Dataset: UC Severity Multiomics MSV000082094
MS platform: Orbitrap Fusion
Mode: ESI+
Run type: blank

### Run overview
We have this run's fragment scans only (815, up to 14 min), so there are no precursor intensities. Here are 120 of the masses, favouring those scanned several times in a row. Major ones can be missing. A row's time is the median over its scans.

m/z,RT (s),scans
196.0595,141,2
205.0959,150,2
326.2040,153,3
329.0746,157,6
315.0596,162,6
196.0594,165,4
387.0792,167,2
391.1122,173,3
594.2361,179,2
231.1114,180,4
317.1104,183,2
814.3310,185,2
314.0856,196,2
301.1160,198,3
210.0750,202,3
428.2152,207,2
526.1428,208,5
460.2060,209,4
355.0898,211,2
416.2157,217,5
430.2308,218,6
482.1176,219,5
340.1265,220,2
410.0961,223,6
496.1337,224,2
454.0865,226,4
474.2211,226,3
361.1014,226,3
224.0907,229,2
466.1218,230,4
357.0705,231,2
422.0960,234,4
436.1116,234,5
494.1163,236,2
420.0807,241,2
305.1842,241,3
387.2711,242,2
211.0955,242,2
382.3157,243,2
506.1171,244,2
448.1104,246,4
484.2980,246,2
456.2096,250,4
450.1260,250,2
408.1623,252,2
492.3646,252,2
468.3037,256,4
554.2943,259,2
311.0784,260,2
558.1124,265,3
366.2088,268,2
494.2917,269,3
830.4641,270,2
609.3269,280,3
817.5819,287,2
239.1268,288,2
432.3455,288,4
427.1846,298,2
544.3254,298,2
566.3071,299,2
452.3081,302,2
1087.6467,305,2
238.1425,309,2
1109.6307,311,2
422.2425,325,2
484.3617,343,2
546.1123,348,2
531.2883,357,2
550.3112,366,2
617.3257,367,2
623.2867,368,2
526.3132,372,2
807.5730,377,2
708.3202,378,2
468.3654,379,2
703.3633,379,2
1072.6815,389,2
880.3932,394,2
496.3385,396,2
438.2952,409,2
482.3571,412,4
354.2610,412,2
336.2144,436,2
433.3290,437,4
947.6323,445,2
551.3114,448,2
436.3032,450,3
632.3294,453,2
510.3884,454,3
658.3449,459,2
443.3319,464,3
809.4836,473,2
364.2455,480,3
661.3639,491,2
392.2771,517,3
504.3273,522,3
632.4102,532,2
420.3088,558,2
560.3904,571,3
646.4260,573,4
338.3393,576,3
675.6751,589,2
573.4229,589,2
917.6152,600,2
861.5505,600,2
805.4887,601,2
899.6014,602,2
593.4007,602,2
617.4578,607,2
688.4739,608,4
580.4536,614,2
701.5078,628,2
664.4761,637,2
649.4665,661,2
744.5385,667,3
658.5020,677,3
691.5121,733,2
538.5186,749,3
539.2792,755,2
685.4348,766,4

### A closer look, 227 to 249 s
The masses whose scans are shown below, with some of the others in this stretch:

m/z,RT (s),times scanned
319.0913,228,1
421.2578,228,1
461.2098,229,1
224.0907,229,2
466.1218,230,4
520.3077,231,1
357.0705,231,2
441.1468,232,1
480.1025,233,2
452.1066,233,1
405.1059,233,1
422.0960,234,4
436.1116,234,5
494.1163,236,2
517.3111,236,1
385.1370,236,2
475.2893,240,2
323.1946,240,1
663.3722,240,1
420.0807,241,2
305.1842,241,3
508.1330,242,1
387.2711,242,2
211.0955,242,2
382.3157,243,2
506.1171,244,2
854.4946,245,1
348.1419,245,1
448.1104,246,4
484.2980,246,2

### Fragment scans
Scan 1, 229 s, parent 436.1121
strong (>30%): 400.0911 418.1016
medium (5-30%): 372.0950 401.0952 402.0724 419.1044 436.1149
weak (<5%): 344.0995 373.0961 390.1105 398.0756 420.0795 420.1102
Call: Precursor loses H2O to 418.1016, 2 H2O to 400.0911. No formula scored well. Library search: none.

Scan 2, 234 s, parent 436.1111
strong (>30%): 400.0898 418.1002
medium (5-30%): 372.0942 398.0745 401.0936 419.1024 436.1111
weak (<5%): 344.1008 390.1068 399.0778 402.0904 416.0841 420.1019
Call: Precursor loses H2O to 418.1002, 2 H2O to 400.0898. No formula scored well. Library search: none.

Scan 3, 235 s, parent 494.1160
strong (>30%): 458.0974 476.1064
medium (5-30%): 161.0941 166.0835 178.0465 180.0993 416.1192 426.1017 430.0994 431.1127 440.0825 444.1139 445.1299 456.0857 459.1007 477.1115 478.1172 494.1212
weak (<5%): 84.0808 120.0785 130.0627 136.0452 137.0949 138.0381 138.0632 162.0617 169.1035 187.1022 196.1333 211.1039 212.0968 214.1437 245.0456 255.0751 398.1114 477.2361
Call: Precursor loses H2O to 476.1064, 2 H2O to 458.0974, CH2O2 + H2O to 430.0994. Ranked ion formulas (unconfirmed): C24H20N3O9+, score 0.26. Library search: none.

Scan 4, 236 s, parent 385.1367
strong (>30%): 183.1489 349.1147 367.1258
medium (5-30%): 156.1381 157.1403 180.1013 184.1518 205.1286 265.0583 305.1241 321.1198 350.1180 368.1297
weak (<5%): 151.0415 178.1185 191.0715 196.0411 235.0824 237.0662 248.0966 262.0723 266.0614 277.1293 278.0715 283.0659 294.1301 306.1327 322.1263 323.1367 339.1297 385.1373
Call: Precursor loses H2O to 367.1258, 2 H2O to 349.1147. No formula scored well. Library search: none.

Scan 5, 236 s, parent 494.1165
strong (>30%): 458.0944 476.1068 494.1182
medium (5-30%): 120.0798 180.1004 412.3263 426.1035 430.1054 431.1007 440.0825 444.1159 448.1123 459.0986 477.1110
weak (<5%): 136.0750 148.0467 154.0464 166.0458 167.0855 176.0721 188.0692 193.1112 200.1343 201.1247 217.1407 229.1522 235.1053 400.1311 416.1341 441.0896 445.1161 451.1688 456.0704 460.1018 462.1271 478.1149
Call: Precursor loses H2O to 476.1068, 2 H2O to 458.0944. Ranked ion formulas (unconfirmed): C25H18F2N3O6+, score 0.20. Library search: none.

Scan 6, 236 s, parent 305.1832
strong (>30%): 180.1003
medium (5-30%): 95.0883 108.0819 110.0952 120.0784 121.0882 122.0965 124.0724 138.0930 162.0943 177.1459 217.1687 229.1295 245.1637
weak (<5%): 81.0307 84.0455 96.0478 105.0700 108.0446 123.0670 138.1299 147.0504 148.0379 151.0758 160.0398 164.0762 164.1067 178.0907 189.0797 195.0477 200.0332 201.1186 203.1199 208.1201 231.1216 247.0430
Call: Composition C17H25N2O3+; not identified further. This scan alone may not settle the call.
Peak formulas, by exact mass: 245.1637 C15H21N2O+ (loss of C2H4O2); 217.1687 C14H21N2+ (loss of C3H4O3); 180.1003 C10H14NO2+; 164.1067 C10H14NO+; 160.0398 C9H6NO2+; 151.0758 C9H11O2+; 122.0965 C8H12N+; 110.0952 C7H12N+

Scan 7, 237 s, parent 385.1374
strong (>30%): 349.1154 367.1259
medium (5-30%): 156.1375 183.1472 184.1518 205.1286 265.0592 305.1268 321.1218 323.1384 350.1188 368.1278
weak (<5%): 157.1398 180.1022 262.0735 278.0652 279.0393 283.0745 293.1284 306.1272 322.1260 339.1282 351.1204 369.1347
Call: Precursor loses H2O to 367.1259, 2 H2O to 349.1154. Ranked ion formulas (unconfirmed): C18H20F3N2O4+, score 0.28. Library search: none.

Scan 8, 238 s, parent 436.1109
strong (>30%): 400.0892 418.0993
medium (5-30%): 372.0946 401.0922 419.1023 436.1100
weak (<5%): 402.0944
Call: Precursor loses H2O to 418.0993, 2 H2O to 400.0892. No formula scored well. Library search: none.

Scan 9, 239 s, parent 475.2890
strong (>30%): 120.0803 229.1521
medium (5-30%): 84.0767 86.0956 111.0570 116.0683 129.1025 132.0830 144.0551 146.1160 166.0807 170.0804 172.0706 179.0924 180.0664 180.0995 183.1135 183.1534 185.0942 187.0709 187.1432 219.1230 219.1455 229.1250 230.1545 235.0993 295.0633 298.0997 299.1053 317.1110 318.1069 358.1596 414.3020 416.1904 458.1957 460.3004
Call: C25H39N4O5+; most likely C25H38N4O5 as [M+H]+. No structure assigned. This scan alone may not settle the call.
Peak formulas, by exact mass: 318.1069 C15H16N3O5+; 317.1110 C16H17N2O5+; 229.1521 C11H21N2O3+; 187.1432 C9H19N2O2+; 187.0709 C7H11N2O4+; 180.0664 C12H8N2+•; 179.0924 C8H11N4O+; 172.0706 C6H10N3O3+; 170.0804 C8H12NO3+; 166.0807 C4H12N3O4+; 146.1160 C7H16NO2+; 144.0551 C8H6N3+; 129.1025 C6H13N2O+; 120.0803 C8H10N+; 86.0956 C5H12N+
Chance of each structure for C25H38N4O5 [M+H]+: CCC(C)C(NC(=O)C1CCCN1C(=O)C(Cc1ccccc1)NC(=O)C(N)C(C)C)C(=O)O (in silico), p=11%; CC(C)CC(NC(=O)C1CCCN1C(=O)C(Cc1ccccc1)NC(=O)C(N)C(C)C)C(=O)O (in silico), p=4%; none of these, p=85%

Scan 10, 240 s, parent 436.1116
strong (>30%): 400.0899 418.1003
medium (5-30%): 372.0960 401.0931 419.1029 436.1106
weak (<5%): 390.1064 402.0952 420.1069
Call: Precursor loses H2O to 418.1003, 2 H2O to 400.0899. No formula scored well. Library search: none.

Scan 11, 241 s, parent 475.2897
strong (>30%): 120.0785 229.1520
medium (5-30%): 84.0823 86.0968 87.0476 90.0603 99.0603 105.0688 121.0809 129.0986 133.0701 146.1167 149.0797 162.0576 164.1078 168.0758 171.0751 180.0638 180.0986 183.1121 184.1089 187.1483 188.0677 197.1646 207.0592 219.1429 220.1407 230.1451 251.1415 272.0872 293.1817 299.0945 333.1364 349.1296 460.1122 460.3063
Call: C25H39N4O5+; most likely C25H38N4O5 as [M+H]+. No structure assigned. This scan alone may not settle the call.
Peak formulas, by exact mass: 293.1817 C11H25N4O5+; 251.1415 C18H19O+; 229.1520 C11H21N2O3+; 219.1429 C8H19N4O3+; 197.1646 C11H21N2O+; 187.1483 C14H19+; 183.1121 C9H15N2O2+; 180.0638 C9H10NO3+; 171.0751 C7H11N2O3+; 168.0758 C7H10N3O2+; 149.0797 C6H13O4+; 146.1167 C7H16NO2+; 105.0688 C8H9+; 86.0968 C5H12N+
Chance of each structure for C25H38N4O5 [M+H]+: CCC(C)C(NC(=O)C1CCCN1C(=O)C(Cc1ccccc1)NC(=O)C(N)C(C)C)C(=O)O (in silico), p=10%; CC(C)CC(NC(=O)C1CCCN1C(=O)C(Cc1ccccc1)NC(=O)C(N)C(C)C)C(=O)O (in silico), p=4%; none of these, p=86%

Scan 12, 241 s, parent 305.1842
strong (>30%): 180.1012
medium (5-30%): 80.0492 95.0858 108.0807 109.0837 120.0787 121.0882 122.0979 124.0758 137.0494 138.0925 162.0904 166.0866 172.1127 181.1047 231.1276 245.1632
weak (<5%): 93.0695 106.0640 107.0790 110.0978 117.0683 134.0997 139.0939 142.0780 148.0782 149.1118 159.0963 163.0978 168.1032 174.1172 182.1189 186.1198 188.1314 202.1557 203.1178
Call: Composition C17H25N2O3+; not identified further.
Peak formulas, by exact mass: 245.1632 C15H21N2O+ (loss of C2H4O2); 180.1012 C10H14NO2+; 172.1127 C12H14N+; 166.0866 C9H12NO2+; 162.0904 C10H12NO+; 124.0758 C7H10NO+; 121.0882 C8H11N+•; 108.0807 C7H10N+; 106.0640 C7H8N+; 95.0858 C7H11+; 80.0492 C5H6N+

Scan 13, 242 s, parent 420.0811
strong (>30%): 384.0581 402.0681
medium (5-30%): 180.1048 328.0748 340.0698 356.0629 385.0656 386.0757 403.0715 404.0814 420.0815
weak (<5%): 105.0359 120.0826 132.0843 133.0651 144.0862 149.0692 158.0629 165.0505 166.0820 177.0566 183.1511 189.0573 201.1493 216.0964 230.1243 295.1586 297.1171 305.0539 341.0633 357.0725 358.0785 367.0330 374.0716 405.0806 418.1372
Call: Tentative composition C21H14N3O7+.
Peak formulas, by exact mass: 420.0815 C21H14N3O7+ precursor; 402.0681 C21H12N3O6+ (loss of H2O); 385.0656 C21H11N3O5+•

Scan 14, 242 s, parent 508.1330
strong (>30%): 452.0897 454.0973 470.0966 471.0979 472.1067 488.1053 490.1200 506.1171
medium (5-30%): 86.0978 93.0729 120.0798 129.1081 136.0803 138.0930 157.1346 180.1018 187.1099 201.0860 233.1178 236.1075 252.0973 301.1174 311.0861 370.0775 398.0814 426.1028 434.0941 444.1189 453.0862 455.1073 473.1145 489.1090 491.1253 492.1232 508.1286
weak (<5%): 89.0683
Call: Formula only (level 4): ion C19H20F2N9O4S+; adduct uncertain.
Peak formulas, by exact mass: 508.1286 C19H20F2N9O4S+ precursor; 490.1200 C19H18F2N9O3S+ (loss of H2O); 473.1145 C19H18FN8O4S+ (loss of H2FN); 472.1067 C19H16F2N9O2S+ (loss of 2 H2O); 454.0973 C19H14F2N9OS+ (loss of 3 H2O); 453.0862 C16H15F2N8O4S+ (loss of C3H5N); 452.0897 C17H16F2N7O4S+ (loss of C2H4N2); 138.0930 C5H13FNO2+; 129.1081 C8H14F+; 120.0798 C8H10N+

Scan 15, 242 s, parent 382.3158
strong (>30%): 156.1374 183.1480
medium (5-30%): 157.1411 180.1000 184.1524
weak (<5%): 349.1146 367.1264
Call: Tentative composition C20H40N5O2+. This ion alone may not settle the call.
Peak formulas, by exact mass: 183.1480 C10H19N2O+; 156.1374 C9H18NO+

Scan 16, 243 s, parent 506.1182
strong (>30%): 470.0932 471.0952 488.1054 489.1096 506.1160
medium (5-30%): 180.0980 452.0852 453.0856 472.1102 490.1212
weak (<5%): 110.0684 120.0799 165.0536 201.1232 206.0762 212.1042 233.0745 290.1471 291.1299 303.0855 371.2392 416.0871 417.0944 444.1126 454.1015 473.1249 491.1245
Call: Ion C18H17FN9O8+; neutral C18H16FN9O8, RDBE 15; structure open.
Peak formulas, by exact mass: 506.1160 C18H17FN9O8+ precursor; 488.1054 C18H15FN9O7+ (loss of H2O); 470.0932 C18H13FN9O6+ (loss of 2 H2O); 453.0856 C18H13N8O7+; 452.0852 C18H11FN9O5+ (loss of 3 H2O); 120.0799 C8H10N+

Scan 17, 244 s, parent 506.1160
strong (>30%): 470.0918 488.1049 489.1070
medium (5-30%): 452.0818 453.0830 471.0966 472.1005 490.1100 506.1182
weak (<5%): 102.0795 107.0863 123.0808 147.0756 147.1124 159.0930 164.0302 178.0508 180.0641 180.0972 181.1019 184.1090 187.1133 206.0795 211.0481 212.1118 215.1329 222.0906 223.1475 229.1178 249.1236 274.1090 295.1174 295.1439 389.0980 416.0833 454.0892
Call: The ion is best explained as C22H17FN9O3S+.
Peak formulas, by exact mass: 506.1182 C22H17FN9O3S+ precursor; 488.1049 C22H15FN9O2S+ (loss of H2O); 470.0918 C22H13FN9OS+ (loss of 2 H2O); 452.0818 C22H11FN9S+ (loss of 3 H2O)

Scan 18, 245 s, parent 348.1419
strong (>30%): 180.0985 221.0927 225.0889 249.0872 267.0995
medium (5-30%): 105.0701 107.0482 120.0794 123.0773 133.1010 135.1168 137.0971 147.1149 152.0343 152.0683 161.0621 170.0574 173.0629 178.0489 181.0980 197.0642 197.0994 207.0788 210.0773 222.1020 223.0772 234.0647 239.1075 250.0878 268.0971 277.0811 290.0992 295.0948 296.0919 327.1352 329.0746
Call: Composition C18H22NO6+; not identified further.
Peak formulas, by exact mass: 296.0919 C17H14NO4+; 295.0948 C18H15O4+ (loss of 2 H2O + NH3); 290.0992 C15H16NO5+ (loss of C3H6O); 268.0971 C16H14NO3+; 267.0995 C17H15O3+; 239.1075 C16H15O2+; 225.0889 C15H13O2+; 207.0788 C15H11O+; 178.0489 C9H8NO3+; 152.0343 C7H6NO3+; 135.1168 C10H15+; 133.1010 C10H13+; 107.0482 C7H7O+; 105.0701 C8H9+

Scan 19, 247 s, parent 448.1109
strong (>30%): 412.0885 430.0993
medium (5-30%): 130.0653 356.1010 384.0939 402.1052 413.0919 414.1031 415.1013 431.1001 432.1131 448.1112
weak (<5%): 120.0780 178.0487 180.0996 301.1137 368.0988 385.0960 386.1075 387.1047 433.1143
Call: Formula C16H14FN9O6 ([M+H]+), rings plus double bonds: 14. No structure assigned.
Peak formulas, by exact mass: 448.1112 C16H15FN9O6+ precursor; 430.0993 C16H13FN9O5+ (loss of H2O); 412.0885 C16H11FN9O4+ (loss of 2 H2O); 402.1052 C15H13FN9O4+ (loss of CH2O2); 384.0939 C15H11FN9O3+ (loss of CH2O2 + H2O)

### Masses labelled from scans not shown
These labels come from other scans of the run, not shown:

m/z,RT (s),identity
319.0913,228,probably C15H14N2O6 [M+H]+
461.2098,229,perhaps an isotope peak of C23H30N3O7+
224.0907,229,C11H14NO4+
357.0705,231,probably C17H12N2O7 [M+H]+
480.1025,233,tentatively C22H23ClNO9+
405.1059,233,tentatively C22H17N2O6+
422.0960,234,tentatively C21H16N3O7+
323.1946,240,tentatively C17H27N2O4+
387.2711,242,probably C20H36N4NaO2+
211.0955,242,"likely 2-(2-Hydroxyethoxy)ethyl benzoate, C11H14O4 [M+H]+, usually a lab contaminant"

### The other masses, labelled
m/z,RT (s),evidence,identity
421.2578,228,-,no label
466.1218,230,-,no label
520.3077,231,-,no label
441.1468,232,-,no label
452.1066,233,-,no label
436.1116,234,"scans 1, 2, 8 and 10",no label
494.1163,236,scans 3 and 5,no label
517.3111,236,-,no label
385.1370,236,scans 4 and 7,no label
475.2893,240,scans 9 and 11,probably C25H38N4O5 [M+H]+
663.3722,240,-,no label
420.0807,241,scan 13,tentatively C21H14N3O7+
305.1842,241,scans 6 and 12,probably C17H25N2O3+
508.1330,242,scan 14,C19H20F2N9O4S+
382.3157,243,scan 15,tentatively C20H40N5O2+
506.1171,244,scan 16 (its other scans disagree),C18H17FN9O8+
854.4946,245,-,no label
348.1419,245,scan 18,C18H22NO6+
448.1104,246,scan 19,probably C16H14FN9O6 [M+H]+
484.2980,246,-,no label